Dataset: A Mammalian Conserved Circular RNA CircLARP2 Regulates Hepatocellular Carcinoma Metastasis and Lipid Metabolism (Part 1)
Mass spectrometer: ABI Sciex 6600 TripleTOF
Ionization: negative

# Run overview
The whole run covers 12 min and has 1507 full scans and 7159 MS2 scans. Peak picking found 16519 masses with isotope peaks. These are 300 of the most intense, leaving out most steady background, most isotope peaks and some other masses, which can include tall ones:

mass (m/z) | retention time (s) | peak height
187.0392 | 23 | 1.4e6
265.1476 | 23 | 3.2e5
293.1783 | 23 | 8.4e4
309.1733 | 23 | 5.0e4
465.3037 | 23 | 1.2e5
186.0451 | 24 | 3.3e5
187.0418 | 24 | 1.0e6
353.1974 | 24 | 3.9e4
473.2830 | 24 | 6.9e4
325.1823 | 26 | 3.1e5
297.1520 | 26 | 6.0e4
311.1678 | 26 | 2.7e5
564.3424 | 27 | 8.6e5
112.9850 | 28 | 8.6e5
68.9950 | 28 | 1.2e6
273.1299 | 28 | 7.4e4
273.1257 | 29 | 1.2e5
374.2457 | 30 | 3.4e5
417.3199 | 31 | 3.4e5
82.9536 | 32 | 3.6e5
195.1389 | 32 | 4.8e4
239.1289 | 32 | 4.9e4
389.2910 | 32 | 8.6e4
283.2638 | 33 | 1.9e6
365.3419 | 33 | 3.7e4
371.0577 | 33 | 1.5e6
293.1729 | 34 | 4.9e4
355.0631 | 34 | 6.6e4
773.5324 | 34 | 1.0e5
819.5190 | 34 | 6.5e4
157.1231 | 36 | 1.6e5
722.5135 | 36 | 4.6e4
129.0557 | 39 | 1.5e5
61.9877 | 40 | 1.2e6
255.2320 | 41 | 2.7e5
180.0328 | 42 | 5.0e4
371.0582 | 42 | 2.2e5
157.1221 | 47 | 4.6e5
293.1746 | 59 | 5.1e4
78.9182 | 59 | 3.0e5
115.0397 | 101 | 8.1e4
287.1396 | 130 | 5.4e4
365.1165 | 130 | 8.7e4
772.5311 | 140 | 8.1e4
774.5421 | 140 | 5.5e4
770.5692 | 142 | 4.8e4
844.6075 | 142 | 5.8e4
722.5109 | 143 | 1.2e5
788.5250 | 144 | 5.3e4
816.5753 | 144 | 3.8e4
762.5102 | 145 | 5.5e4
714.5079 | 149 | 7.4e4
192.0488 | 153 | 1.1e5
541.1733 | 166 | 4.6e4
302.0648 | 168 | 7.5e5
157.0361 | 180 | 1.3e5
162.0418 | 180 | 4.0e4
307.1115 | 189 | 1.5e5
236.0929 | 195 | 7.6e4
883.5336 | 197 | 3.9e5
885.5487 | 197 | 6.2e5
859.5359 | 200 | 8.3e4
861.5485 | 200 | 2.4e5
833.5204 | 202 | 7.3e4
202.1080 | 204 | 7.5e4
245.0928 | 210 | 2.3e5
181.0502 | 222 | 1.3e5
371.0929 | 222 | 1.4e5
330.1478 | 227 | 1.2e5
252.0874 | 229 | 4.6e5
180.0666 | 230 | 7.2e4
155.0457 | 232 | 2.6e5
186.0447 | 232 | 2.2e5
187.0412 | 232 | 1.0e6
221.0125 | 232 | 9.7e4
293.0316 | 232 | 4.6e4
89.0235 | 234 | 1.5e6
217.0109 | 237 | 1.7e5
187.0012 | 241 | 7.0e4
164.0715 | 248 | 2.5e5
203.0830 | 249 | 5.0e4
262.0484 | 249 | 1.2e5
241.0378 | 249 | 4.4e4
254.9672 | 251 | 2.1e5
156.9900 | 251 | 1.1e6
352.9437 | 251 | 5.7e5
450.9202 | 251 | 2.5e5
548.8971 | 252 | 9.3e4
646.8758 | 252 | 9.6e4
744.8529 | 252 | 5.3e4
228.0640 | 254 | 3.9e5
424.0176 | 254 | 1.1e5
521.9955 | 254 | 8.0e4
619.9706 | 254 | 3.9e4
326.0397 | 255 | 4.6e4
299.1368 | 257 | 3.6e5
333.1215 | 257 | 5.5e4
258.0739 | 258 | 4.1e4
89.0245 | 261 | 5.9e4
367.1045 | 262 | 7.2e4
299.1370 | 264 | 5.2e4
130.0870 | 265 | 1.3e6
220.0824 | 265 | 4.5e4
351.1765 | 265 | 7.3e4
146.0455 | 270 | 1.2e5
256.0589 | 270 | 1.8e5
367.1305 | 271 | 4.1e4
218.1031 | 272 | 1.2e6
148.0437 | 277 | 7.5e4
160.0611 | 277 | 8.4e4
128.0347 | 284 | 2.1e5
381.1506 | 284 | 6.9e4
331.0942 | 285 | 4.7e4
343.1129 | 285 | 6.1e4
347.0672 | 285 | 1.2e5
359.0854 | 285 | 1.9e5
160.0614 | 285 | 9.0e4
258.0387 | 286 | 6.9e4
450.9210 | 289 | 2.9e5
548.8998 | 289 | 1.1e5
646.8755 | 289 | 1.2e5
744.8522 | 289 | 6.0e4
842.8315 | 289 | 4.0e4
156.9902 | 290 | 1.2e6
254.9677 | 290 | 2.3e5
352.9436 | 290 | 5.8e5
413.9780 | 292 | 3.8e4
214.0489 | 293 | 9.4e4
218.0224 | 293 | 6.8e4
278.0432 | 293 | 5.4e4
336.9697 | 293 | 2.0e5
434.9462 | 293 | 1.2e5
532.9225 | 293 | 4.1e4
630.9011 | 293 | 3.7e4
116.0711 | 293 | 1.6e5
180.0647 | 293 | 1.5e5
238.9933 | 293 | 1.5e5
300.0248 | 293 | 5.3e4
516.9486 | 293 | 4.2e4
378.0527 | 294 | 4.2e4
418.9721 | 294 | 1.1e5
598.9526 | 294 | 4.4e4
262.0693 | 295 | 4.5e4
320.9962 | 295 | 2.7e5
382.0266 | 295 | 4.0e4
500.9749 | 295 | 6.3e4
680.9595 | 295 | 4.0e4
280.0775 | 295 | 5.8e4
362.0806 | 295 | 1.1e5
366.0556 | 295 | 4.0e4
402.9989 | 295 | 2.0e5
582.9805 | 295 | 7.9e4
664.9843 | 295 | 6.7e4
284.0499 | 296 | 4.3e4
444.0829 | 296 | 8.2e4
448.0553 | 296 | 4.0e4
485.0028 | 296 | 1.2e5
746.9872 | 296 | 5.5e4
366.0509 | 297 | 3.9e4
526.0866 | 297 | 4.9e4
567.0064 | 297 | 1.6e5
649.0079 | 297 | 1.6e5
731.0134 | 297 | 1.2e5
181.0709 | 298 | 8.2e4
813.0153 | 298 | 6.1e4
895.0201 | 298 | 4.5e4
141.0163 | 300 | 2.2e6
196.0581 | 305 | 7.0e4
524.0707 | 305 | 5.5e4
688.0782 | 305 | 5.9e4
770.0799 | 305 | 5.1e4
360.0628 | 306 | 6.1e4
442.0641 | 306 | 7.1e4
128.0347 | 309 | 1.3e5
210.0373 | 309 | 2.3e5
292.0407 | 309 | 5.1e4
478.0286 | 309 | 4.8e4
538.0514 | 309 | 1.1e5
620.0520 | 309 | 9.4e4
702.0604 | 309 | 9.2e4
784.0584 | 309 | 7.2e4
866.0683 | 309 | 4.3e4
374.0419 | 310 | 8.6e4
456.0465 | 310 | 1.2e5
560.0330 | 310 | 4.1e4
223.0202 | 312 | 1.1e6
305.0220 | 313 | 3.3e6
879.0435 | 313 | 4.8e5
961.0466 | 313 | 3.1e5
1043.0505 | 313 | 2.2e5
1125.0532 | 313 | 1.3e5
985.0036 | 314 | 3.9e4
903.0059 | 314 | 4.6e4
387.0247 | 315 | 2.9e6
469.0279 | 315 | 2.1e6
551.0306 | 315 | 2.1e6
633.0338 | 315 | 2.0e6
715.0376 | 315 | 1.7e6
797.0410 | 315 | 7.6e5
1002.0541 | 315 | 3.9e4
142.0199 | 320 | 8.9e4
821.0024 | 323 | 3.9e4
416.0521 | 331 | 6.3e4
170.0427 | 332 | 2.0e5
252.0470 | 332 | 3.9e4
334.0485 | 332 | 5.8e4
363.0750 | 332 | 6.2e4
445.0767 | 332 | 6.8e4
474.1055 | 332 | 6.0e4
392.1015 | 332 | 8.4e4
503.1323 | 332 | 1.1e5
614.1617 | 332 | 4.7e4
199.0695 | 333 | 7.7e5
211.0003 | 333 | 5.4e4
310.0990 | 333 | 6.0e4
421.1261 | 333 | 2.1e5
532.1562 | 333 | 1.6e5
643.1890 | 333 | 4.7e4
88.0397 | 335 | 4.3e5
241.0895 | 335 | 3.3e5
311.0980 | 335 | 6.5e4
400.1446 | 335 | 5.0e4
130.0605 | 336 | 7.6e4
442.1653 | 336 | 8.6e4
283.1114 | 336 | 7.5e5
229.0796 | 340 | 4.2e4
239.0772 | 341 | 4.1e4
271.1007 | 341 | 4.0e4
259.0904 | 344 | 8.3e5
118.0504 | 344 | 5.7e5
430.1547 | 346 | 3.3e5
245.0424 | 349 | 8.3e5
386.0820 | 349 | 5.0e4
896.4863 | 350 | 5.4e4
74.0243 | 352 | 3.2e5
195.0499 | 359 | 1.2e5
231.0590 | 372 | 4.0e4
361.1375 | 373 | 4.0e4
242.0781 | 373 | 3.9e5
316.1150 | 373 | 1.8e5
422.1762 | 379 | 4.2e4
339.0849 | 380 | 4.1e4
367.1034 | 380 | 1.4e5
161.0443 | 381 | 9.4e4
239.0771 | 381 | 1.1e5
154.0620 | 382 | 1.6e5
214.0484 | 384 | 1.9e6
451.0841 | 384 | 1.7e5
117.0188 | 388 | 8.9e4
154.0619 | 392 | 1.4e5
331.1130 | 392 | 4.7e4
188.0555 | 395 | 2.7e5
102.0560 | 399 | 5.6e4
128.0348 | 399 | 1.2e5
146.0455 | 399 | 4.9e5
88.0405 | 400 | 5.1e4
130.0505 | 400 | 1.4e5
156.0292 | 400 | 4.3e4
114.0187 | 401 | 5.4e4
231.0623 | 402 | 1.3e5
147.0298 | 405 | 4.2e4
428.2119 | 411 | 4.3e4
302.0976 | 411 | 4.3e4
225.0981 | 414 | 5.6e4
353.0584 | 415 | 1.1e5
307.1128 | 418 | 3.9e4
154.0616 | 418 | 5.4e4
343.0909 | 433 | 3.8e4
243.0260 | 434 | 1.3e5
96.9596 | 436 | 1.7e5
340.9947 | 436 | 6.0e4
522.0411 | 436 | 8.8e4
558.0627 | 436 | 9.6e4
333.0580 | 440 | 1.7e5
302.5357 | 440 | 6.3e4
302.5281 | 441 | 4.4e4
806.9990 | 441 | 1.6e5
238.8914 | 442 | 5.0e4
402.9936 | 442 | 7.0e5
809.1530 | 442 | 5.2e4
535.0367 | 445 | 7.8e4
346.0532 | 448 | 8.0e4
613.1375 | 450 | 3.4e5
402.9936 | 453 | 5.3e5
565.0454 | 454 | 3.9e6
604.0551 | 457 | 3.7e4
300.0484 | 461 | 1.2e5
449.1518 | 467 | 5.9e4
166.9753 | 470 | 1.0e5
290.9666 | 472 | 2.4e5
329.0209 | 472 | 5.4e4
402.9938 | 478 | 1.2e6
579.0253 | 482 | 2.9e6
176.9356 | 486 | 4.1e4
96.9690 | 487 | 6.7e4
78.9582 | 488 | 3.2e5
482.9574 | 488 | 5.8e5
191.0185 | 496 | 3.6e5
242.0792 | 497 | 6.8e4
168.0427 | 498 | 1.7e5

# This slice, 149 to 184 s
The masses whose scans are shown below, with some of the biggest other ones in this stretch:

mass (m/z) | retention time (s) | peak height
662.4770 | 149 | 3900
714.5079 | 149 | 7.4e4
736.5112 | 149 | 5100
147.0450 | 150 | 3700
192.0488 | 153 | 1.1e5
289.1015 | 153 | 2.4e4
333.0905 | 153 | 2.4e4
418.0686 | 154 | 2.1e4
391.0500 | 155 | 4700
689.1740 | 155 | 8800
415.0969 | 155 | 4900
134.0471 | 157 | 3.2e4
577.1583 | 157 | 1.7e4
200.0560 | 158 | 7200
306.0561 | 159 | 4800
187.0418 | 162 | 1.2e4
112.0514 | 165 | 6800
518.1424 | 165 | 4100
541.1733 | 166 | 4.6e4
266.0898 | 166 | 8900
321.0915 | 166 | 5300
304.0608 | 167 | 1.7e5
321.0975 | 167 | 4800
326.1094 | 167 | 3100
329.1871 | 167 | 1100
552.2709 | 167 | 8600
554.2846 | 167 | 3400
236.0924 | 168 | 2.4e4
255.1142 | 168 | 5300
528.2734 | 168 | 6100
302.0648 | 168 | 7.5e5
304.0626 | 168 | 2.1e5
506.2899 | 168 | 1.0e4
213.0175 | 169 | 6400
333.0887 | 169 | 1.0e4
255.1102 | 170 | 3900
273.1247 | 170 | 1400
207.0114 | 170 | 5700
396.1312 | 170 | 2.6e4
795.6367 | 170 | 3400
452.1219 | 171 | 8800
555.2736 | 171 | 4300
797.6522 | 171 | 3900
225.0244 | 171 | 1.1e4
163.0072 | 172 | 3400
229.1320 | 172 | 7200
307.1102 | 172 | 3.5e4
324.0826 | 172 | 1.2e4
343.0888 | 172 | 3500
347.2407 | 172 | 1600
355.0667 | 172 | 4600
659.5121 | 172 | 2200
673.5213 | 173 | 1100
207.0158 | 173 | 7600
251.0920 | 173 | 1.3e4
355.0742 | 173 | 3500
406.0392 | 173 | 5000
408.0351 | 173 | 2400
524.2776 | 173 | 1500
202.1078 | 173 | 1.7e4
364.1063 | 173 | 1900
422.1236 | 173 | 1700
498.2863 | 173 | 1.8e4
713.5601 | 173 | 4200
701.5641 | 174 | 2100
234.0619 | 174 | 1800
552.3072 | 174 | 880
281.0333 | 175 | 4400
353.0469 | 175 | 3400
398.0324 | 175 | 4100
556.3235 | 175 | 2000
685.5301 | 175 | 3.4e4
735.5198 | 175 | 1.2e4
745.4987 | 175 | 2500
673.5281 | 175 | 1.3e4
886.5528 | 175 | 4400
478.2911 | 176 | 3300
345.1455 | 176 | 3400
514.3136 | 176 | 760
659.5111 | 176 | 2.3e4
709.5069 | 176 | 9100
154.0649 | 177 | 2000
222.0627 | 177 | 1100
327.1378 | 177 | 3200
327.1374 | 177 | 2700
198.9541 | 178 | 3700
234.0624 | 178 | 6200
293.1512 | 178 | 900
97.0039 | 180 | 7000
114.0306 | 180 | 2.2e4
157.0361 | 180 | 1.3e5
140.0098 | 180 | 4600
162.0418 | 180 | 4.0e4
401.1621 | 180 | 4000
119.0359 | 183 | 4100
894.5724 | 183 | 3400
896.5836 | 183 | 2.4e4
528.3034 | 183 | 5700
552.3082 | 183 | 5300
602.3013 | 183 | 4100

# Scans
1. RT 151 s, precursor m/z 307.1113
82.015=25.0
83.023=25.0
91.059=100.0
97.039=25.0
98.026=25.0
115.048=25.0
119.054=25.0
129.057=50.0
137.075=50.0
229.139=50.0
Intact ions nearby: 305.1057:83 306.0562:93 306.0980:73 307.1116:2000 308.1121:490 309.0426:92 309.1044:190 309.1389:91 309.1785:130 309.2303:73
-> Tentatively benzylpenilloic acid, CC1(C)SC(CNC(=O)Cc2ccccc2)NC1C(=O)O (C15H20N2O3S, [M-H]-).
Assigned peaks:
  91.059 C4H11S-
  97.039 C4H5N2O-
  119.054 C5H11OS-
  137.075 C4H13N2OS-
Structure candidates for C15H20N2O3S [M-H]-, most likely first:
  benzylpenilloic acid, CC1(C)SC(CNC(=O)Cc2ccccc2)NC1C(=O)O: 0.59
  CC1(C)CNC(C(NC(=O)Cc2ccccc2)C(=O)O)S1: 0.03
  none of these: 0.38

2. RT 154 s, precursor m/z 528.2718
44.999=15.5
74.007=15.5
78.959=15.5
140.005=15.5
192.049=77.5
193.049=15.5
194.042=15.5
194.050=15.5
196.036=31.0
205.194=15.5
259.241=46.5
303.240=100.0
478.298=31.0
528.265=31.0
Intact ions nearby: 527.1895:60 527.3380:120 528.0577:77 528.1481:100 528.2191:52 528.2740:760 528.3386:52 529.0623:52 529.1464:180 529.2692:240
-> Likely formula C24H46NO8P ([M+Na-2H]-, ion C24H44NNaO8P-). Another ion of the same compound would help confirm this.
Assigned peaks:
  44.999 CHO2-
  78.959 O3P-
  194.042 C7H9NNaO4-
  528.265 precursor

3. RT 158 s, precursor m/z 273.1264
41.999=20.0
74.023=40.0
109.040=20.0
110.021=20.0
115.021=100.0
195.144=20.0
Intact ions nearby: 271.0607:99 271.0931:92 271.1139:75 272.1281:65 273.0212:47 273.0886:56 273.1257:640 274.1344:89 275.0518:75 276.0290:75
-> Low-mass fragments fit 74.023 C2H4NO2-. Possible markers: 74.023 (glycinate). Ranked ion formulas (unconfirmed): C12H21N2O3S- 0.18. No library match.

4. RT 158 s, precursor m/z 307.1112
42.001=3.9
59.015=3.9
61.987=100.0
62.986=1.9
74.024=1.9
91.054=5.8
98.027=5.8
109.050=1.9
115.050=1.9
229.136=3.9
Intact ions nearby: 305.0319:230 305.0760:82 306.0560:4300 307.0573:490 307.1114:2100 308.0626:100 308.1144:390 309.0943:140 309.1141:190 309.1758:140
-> Tentative composition C15H19N2O3S-. A better scan would help confirm this.
Assigned peaks:
  91.054 C7H7-

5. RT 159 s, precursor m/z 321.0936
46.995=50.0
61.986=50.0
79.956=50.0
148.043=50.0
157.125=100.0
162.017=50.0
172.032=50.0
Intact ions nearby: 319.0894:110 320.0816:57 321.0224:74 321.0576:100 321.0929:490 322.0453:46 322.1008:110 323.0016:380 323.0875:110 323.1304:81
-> Ion formula C12H21N2O4S2-; adduct and structure open. A better scan would help confirm this.
Assigned peaks:
  46.995 CH3S-
  148.043 C5H10NO2S-

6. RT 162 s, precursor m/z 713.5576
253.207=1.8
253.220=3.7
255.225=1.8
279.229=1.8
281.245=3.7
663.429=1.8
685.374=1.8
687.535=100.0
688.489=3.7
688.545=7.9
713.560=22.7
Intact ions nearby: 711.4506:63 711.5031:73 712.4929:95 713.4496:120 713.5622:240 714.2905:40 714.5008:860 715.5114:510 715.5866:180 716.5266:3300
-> Tentative composition C40H78N2O6P-. Another ion of the same compound would help confirm this. Much of the strong signal is not assigned to this ion. The spectrum may be mixed.

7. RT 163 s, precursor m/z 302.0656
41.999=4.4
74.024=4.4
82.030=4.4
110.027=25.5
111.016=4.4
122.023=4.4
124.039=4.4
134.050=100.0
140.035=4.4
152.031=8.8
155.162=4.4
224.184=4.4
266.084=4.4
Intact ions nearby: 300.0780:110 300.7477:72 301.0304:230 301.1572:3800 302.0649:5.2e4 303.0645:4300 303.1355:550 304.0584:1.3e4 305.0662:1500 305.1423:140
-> [M+Cl]- of C10H13N5O4; a weak lead is Adenosine, Nc1ncnc2c1ncn2C1OC(CO)C(O)C1O or something close to it. Another ion of the same compound would help confirm this.
Assigned peaks:
  41.999 CNO-
  74.024 C2H4NO2-
  82.030 C4H4NO-

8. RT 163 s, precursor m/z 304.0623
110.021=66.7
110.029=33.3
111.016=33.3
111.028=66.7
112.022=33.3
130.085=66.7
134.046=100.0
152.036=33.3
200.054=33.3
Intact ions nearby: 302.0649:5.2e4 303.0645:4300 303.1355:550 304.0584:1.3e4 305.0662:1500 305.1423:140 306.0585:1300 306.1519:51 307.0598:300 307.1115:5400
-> Tentative composition C10H13ClN5O4-. The selected precursor is its M+2 isotope peak.

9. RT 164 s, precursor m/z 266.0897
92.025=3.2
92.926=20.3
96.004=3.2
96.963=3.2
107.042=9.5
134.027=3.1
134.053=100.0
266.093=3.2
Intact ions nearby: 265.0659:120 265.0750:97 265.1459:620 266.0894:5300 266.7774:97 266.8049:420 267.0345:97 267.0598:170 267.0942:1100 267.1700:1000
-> Comes out with scan 7, and together they fit one molecule, C10H13N5O4, as [M+Cl]- there and [M-H]- here. That would make the ion C10H12N5O4-.

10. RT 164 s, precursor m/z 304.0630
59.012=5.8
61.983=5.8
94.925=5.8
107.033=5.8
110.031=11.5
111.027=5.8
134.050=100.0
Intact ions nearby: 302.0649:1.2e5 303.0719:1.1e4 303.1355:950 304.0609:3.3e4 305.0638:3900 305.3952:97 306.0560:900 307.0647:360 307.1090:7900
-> [M+Cl]- of C10H13N5O4, probably Adenosine, Nc1ncnc2c1ncn2C1OC(CO)C(O)C1O. The selected precursor is its M+2 isotope peak.

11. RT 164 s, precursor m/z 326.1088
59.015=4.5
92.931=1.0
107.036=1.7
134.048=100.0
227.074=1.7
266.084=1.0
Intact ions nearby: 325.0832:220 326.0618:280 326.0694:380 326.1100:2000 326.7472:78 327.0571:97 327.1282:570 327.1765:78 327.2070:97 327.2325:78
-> Comes out with scan 7, and the two masses fit one molecule, C10H13N5O4, as [M+Cl]- there and [M+CH3COO]- here. [M+CH3COO]- of C10H13N5O4, probably Adenosine, Nc1ncnc2c1ncn2C1OC(CO)C(O)C1O.
Assigned peaks:
  59.015 C2H3O2-
Structure candidates for C10H13N5O4 [M+CH3COO]-, most likely first:
  Adenosine, Nc1ncnc2c1ncn2C1OC(CO)C(O)C1O: 0.72
  none of these: 0.28

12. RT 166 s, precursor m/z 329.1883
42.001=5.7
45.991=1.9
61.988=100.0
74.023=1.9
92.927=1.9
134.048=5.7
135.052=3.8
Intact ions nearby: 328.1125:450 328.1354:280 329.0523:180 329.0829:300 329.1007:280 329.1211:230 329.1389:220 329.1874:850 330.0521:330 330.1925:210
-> Ranked ion formulas (unconfirmed): C19H25N2O3- 0.18. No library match. The spectrum may be mixed.

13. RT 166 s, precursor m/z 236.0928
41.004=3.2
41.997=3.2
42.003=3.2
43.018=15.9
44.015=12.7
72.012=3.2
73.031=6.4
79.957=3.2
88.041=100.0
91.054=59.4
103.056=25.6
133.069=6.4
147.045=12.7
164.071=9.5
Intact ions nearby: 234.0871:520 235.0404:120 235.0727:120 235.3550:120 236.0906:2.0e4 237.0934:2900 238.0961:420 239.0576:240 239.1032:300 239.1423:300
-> N-lactoyl-phenylalanine, C12H15NO4, [M-H]-, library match (level 2). SMILES CC(O)C(=O)NC(Cc1ccccc1)C(=O)O.
Assigned peaks:
  41.004 C2HO-
  41.997 CNO- cyanate
  43.018 C2H3O-
  44.015 CH2NO-
  88.041 C3H6NO2-
  91.054 C7H7-
  103.056 C8H7-
  147.045 C9H7O2- (loss of C3H7NO2)
  164.071 C9H10NO2- (loss of C3H4O2)

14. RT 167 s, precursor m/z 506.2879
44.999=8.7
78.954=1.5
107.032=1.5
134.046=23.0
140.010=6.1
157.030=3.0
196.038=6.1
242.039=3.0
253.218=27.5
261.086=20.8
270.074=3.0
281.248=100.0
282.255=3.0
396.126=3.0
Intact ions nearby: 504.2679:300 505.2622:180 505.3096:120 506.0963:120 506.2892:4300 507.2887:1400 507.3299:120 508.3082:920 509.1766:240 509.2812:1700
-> This mass peaks at the same time as that of scan 2, and the two masses fit one molecule, C24H46NO8P, as [M+Na-2H]- there and [M-H]- here. The ion is then C24H45NO8P-.
Assigned peaks:
  44.999 CHO2-
  134.046 C4H8NO4-
  140.010 C2H7NO4P-
  196.038 C5H11NO5P-
  253.218 C16H29O2-
  281.248 C18H33O2-
Structure candidates for C24H46NO8P [M-H]-, most likely first:
  CCCCCCCCC=CCCCCCCCC(=O)OCC(COP(=O)(O)OCCN)OC=O (in silico): 0.15
  CCCCCCCCC=CCCCCCCCC(=O)OC(COC=O)COP(=O)(O)OCCN (in silico): 0.08
  none of these: 0.77

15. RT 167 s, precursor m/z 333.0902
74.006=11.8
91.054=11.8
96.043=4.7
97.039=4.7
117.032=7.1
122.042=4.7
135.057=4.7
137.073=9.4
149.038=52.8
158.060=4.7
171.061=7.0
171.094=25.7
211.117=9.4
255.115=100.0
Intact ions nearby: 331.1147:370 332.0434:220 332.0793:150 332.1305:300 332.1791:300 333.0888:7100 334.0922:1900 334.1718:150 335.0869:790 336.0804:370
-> Likely formula C16H18N2O4S ([M-H]-, ion C16H17N2O4S-).
Assigned peaks:
  74.006 C2H4NS-
  91.054 C7H7-
  97.039 C4H5N2O-
  135.057 C7H7N2O-
  137.073 C7H9N2O-
  158.060 C10H8NO-
  171.061 C7H11N2OS-
  171.094 C11H11N2-
  255.115 C15H15N2O2- (loss of CH2O2S)
Structure candidates for C16H18N2O4S [M-H]-, most likely first:
  benzylpenicillenic acid, CC(C)(S)C(NC=C1N=C(Cc2ccccc2)OC1=O)C(=O)O: 0.35
  Penicillin G, CC1(C)SC2C(NC(=O)Cc3ccccc3)C(=O)N2C1C(=O)O: 0.19
  benzylpenillic acid, CC1(C)SC2C(C(=O)O)N=C(Cc3ccccc3)N2C1C(=O)O: 0.06
  CC1(C)SC(C2N=C(Cc3ccccc3)OC2=O)NC1C(=O)O: 0.04
  none of these: 0.36

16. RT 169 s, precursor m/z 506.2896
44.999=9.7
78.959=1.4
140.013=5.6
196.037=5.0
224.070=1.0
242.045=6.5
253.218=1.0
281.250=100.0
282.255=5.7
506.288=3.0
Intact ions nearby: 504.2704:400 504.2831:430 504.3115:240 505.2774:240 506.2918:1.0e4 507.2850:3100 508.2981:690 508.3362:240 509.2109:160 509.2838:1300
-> This mass peaks at the same time as that of scan 2, and the two masses fit one molecule, C24H46NO8P, as [M+Na-2H]- there and [M-H]- here. The ion is then C24H45NO8P-.
Assigned peaks:
  44.999 CHO2-
  196.037 C5H11NO5P-
  281.250 C18H33O2-
  506.288 precursor
Structure candidates for C24H46NO8P [M-H]-, most likely first:
  CCCCCCCCC=CCCCCCCCC(=O)OCC(COP(=O)(O)OCCN)OC=O (in silico): 0.15
  CCCCCCCCC=CCCCCCCCC(=O)OC(COC=O)COP(=O)(O)OCCN (in silico): 0.08
  none of these: 0.77

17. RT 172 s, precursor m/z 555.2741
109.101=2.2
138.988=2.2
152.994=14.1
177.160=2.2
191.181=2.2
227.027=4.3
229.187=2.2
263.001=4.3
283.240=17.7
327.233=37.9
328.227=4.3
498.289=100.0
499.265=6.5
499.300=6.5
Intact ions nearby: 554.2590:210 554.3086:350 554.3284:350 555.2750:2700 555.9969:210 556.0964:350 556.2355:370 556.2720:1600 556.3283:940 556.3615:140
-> Tentative composition C28H44O9P-.

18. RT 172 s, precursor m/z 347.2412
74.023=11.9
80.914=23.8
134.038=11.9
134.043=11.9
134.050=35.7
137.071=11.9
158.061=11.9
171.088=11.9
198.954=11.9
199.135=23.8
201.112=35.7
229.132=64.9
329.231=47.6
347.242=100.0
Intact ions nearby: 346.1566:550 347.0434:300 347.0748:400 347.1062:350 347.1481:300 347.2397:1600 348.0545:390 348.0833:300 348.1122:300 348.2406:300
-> Losses from the precursor: H2O to 329.231. Low-mass fragments fit 74.023 C2H4NO2-. Possible markers: 74.023 (glycinate). No formula scored well. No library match.

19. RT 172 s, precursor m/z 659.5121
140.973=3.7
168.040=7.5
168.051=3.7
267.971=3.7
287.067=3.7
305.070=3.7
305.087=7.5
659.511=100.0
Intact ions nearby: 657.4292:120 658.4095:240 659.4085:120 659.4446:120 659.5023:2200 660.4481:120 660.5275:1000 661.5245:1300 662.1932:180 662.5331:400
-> Tentative composition C36H72N2O6P-. A better scan would help confirm this.

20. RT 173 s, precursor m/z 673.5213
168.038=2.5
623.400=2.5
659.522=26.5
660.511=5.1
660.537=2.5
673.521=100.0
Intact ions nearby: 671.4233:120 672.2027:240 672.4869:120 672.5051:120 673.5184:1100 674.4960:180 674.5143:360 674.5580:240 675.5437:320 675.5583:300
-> Likely inorganic or metal-containing ion.

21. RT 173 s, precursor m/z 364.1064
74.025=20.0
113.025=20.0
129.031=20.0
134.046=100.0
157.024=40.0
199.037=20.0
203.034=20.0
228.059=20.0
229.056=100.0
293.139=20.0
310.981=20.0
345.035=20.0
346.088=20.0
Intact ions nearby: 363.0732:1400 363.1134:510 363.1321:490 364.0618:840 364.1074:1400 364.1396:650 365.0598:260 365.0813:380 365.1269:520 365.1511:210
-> Low-mass fragments fit 113.025 C5H5O3-, 74.025 C2H4NO2-. Possible markers: 113.025 (hexuronic acid or hexose fragment), 74.025 (glycinate). No formula scored well. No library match. The spectrum may be mixed.

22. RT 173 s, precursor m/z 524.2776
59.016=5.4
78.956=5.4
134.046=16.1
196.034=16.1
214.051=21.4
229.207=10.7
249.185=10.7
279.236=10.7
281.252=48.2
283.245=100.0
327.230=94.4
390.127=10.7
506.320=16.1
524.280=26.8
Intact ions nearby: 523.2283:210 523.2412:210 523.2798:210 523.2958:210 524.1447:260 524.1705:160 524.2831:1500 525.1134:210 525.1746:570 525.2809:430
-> Tentatively the lipid LPE 22:6 (C27H44NO7P, [M-H]-).
Assigned peaks:
  134.046 C4H8NO4-
  214.051 C12H8NO3-
  249.185 C16H25O2-
  283.245 C21H31-
  524.280 precursor

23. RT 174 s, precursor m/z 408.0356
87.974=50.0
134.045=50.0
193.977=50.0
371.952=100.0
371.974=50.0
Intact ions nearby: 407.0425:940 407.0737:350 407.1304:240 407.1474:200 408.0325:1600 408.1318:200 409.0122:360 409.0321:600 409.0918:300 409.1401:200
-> Likely inorganic or metal-containing ion.

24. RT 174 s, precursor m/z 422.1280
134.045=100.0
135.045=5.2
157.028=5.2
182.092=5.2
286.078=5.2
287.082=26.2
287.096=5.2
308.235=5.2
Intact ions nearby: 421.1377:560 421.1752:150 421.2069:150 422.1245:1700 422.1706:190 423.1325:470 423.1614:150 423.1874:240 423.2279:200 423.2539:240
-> No formula scored well. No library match.

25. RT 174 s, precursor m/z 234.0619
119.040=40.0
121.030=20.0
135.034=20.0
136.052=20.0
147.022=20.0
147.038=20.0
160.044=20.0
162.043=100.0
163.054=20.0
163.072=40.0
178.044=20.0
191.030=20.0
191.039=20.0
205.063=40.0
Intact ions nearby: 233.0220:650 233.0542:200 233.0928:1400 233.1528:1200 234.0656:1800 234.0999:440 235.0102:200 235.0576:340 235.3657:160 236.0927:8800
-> Ion formula C9H8N5O3-; adduct and structure open. A better scan would help confirm this. Much of the strong signal is not assigned to this ion.

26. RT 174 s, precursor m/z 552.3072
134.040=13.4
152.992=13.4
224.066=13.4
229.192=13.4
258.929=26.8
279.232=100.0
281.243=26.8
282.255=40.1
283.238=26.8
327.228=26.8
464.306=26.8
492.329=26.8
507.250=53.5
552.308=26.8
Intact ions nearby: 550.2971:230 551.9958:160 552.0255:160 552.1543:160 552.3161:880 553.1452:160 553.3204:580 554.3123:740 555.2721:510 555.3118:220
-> Likely formula C29H48NO7P ([M-H]-, ion C29H47NO7P-). A better scan would help confirm this.
Assigned peaks:
  224.066 C7H15NO5P-
  279.232 C18H31O2-
  327.228 C15H36O5P-
  507.250 C27H40O7P- (loss of C2H7N)
  552.308 precursor
Structure candidates for C29H48NO7P [M-H]-, most likely first:
  CCC=CCC=CCC=CCC=CCC=CCC=CCCC(=O)OCC(O)COP(=O)(O)OCCN(C)C (in silico): 0.11
  none of these: 0.89

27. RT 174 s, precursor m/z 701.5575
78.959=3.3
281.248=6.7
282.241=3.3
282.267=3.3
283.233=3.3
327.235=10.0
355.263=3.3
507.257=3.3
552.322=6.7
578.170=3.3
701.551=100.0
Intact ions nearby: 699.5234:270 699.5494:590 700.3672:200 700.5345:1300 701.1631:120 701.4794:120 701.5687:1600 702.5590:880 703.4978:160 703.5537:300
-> Tentative composition C39H78N2O6P-.

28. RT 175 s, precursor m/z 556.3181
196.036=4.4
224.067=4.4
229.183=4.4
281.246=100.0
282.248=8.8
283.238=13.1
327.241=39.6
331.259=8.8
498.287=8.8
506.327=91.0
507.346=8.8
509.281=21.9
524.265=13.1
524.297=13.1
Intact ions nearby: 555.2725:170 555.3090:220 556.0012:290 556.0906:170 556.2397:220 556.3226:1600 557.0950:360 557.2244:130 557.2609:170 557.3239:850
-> Tentatively the lipid LPC 18:1 (C26H52NO7P, [M+Cl]-). A better scan would help confirm this.
Assigned peaks:
  281.246 C18H33O2-
  507.346 C26H52O7P- (loss of ClN)
  509.281 C25H47ClO6P- (loss of CH5NO)

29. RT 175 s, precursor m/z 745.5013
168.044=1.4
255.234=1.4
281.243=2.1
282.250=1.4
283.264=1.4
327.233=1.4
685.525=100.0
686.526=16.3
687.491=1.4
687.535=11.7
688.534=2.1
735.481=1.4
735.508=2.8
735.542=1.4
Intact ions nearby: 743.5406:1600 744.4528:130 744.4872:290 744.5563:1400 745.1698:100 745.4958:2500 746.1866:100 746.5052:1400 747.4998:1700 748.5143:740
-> Tentative composition C40H74O10P-. This spectrum alone may not be enough to confirm it.

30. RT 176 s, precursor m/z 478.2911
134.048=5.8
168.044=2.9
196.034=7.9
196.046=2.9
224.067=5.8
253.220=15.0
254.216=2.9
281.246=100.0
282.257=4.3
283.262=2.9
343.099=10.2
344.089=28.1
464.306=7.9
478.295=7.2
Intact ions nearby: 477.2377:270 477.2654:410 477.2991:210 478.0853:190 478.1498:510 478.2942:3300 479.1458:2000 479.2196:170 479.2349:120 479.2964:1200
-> Likely formula C23H46NO7P ([M-H]-, ion C23H45NO7P-). A better scan would help confirm this.
Assigned peaks:
  224.067 C7H15NO5P-
  281.246 C18H33O2-
  478.295 precursor

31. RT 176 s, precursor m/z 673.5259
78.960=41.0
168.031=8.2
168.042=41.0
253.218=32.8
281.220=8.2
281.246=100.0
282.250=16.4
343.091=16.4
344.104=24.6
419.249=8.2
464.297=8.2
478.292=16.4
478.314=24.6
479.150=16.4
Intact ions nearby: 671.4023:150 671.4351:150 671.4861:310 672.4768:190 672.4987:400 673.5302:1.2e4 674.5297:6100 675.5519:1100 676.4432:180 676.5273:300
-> Tentatively the lipid SM 32:1;O2 (C37H75N2O6P, [M-H]-). A better scan would help confirm this.
Assigned peaks:
  78.960 O3P-
  168.042 C4H11NO4P-
  253.218 C16H29O2-
  281.246 C18H33O2-

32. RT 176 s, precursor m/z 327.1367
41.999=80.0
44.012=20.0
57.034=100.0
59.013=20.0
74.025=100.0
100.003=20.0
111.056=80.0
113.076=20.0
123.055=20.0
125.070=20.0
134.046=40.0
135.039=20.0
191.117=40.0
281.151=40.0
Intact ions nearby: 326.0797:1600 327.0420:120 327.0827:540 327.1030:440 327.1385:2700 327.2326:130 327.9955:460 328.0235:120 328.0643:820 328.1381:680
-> Low-mass fragments fit 111.056 C5H7N2O-, 100.003 C3H2NO3-, 74.025 C2H4NO2-, 59.013 C2H3O2-, 57.034 C3H5O-. Possible markers: 74.025 (glycinate). No formula scored well. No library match.

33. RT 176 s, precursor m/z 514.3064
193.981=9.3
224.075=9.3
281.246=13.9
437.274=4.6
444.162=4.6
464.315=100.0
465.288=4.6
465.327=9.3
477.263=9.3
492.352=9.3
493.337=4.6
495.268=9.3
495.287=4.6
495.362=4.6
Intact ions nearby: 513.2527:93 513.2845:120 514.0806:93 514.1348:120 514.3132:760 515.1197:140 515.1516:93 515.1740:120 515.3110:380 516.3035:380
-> Tentative composition C24H50ClNO6P-. A better scan would help confirm this.

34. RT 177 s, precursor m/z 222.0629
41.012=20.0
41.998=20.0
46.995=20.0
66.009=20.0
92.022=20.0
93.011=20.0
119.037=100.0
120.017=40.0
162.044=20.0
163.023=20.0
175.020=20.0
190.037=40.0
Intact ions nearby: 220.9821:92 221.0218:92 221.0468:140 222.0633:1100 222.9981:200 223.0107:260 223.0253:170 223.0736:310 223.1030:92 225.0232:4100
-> Ion formula C8H8N5O3-; adduct and structure open.
Assigned peaks:
  41.998 CNO-
  190.037 C7H4N5O2- (loss of CH4O)

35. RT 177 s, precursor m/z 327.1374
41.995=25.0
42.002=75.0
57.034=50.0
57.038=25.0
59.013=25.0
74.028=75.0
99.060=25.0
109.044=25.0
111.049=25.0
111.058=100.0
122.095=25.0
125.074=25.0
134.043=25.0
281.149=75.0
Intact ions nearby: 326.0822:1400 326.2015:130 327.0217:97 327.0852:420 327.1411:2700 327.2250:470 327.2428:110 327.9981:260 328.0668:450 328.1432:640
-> Low-mass fragments fit 59.013 C2H3O2-, 57.034 C3H5O-. No formula scored well. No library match.

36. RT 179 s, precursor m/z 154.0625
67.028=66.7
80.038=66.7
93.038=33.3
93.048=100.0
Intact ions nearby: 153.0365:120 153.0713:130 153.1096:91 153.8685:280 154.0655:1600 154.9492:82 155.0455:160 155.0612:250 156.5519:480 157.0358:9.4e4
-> Tentative composition C6H8N3O2-. A better scan would help confirm this. Much of the strong signal is not assigned to this ion.

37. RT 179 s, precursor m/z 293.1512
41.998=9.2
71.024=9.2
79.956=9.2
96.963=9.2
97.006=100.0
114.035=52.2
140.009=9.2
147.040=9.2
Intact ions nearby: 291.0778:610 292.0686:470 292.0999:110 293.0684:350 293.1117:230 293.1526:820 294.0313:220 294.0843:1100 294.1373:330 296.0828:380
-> Low-mass fragments fit 71.024 C2H3N2O-. Ranked ion formulas (unconfirmed): C12H25N2O4S- 0.21. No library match.

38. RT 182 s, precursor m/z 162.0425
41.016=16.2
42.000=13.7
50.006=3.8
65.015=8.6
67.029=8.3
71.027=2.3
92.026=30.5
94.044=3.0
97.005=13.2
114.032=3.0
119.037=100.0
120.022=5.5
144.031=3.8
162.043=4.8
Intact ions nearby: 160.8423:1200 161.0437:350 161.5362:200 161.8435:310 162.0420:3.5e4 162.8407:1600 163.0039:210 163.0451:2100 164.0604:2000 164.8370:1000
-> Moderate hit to Pterin, N=c1nc(O)c2nccnc2[nH]1; C6H5N5O as [M-H]-. The formula is firmer than the structure.
Assigned peaks:
  65.015 C3HN2- (loss of C3H3N3O)
  67.029 C3H3N2- (loss of C3HN3O)
  92.026 C4H2N3- (loss of C2H2N2O)
  119.037 C5H3N4- (loss of HNCO)
  162.043 precursor

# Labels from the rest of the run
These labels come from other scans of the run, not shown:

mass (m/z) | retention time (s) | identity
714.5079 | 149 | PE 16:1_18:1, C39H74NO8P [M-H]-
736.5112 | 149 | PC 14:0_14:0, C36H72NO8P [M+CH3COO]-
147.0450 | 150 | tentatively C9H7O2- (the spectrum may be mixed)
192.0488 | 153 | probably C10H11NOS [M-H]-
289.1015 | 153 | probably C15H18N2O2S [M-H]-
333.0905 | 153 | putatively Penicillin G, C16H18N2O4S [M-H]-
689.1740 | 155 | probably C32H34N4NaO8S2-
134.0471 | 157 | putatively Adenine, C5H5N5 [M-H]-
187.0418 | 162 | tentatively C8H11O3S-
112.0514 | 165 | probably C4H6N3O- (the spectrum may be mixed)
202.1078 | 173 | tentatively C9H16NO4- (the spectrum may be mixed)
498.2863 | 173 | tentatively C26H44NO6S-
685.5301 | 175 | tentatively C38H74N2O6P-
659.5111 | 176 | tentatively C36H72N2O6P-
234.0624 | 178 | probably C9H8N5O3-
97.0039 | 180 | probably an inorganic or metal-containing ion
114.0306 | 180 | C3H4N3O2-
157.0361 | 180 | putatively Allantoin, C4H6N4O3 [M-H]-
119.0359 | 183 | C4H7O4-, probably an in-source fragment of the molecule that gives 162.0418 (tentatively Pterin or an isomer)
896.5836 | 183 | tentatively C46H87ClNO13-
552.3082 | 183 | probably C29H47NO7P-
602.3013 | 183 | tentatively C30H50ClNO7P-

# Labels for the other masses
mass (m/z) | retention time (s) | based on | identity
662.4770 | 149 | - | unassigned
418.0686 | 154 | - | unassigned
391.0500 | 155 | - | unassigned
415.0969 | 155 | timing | probably [M-H+CH3COONa]- of the molecule that gives 333.0905 (putatively Penicillin G)
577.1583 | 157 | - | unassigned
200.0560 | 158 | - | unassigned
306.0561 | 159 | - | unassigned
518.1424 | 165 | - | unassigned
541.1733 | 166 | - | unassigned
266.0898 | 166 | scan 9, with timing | probably [M-H]- of the molecule that gives 326.1094 (likely Adenosine)
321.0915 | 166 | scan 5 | probably C12H21N2O4S2-
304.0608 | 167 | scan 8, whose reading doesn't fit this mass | unassigned
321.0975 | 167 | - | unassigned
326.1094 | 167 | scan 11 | likely Adenosine, C10H13N5O4 [M+CH3COO]-
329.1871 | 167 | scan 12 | unassigned
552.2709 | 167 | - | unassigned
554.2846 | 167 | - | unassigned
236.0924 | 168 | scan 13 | putatively N-lactoyl-phenylalanine, C12H15NO4 [M-H]-
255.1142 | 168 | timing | probably an in-source fragment of the molecule that gives 333.0887 (C16H18N2O4S)
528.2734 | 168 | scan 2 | probably C24H46NO8P [M+Na-2H]-
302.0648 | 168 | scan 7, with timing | probably [M+Cl]- of the molecule that gives 326.1094 (likely Adenosine)
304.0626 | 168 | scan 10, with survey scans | probably an isotope peak of 302.0648
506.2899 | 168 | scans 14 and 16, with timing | probably [M-H]- of the molecule that gives 528.2734 (C24H46NO8P)
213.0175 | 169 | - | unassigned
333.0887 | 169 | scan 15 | probably C16H18N2O4S [M-H]-
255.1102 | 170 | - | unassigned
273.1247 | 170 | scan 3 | unassigned
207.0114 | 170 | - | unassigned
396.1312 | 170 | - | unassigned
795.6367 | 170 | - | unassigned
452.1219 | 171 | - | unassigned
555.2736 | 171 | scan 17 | tentatively C28H44O9P-
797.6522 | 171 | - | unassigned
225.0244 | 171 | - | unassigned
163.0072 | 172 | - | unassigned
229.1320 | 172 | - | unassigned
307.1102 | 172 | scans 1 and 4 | tentatively benzylpenilloic acid, C15H20N2O3S [M-H]-
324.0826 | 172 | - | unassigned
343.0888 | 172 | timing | probably [M+Cl]- of the molecule that gives 307.1102 (tentatively benzylpenilloic acid)
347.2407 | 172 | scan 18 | unassigned
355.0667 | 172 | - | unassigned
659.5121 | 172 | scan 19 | tentatively C36H72N2O6P-
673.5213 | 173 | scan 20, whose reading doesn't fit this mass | unassigned
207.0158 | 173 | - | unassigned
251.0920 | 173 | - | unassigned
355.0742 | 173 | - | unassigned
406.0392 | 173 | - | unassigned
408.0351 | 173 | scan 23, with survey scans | probably an isotope peak of 406.0392
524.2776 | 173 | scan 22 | tentatively LPE 22:6, C27H44NO7P [M-H]-
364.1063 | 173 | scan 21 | unassigned
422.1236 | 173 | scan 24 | unassigned
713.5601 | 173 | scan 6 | tentatively C40H78N2O6P- (the spectrum may be mixed)
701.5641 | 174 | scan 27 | tentatively C39H78N2O6P-
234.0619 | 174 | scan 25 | probably C9H8N5O3- (the spectrum may be mixed)
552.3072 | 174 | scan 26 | probably C29H48NO7P [M-H]-
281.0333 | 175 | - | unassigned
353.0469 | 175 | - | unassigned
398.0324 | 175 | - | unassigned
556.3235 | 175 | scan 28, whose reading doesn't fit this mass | unassigned
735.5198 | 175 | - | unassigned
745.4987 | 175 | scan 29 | tentatively C40H74O10P-
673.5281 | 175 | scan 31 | tentatively SM 32:1;O2, C37H75N2O6P [M-H]-
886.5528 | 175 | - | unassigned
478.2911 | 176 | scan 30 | probably C23H46NO7P [M-H]-
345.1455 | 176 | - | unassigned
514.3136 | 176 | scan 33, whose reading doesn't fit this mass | unassigned
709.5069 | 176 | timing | probably [M+Cl]- of the molecule that gives 673.5281 (tentatively SM 32:1;O2)
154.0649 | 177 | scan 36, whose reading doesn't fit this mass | unassigned
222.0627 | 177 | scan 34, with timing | probably [M+CH3COO]- of the molecule that gives 162.0418 (tentatively Pterin or an isomer)
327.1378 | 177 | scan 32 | unassigned
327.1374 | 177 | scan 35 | unassigned
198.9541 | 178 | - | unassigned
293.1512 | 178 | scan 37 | unassigned
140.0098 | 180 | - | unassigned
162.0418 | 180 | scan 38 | tentatively Pterin or an isomer, C6H5N5O [M-H]-
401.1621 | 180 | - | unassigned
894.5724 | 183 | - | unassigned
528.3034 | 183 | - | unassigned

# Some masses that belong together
- At 153 s, 2 masses probably come from one molecule, putatively Penicillin G (C16H18N2O4S): 333.0905 [M-H]- and 415.0969 [M-H+CH3COONa]-.
- At 167 s, 3 masses probably come from one molecule, likely Adenosine (C10H13N5O4): 326.1094 [M+CH3COO]-, 266.0898 [M-H]- and 302.0648 [M+Cl]-.
- At 168 s, 2 masses probably come from one molecule, C24H46NO8P: 528.2734 [M+Na-2H]- and 506.2899 [M-H]-.
- At 169 s, 2 masses probably come from one molecule, C16H18N2O4S: 333.0887 [M-H]- and 255.1142 fragment.
- At 172 s, 2 masses probably come from one molecule, tentatively benzylpenilloic acid (C15H20N2O3S): 307.1102 [M-H]- and 343.0888 [M+Cl]-.
- At 175 s, 2 masses probably come from one molecule, tentatively SM 32:1;O2 (C37H75N2O6P): 673.5281 [M-H]- and 709.5069 [M+Cl]-.
- At 180 s, 3 masses probably come from one molecule, tentatively Pterin or an isomer (C6H5N5O): 162.0418 [M-H]-, 222.0627 [M+CH3COO]- and 119.0359 fragment.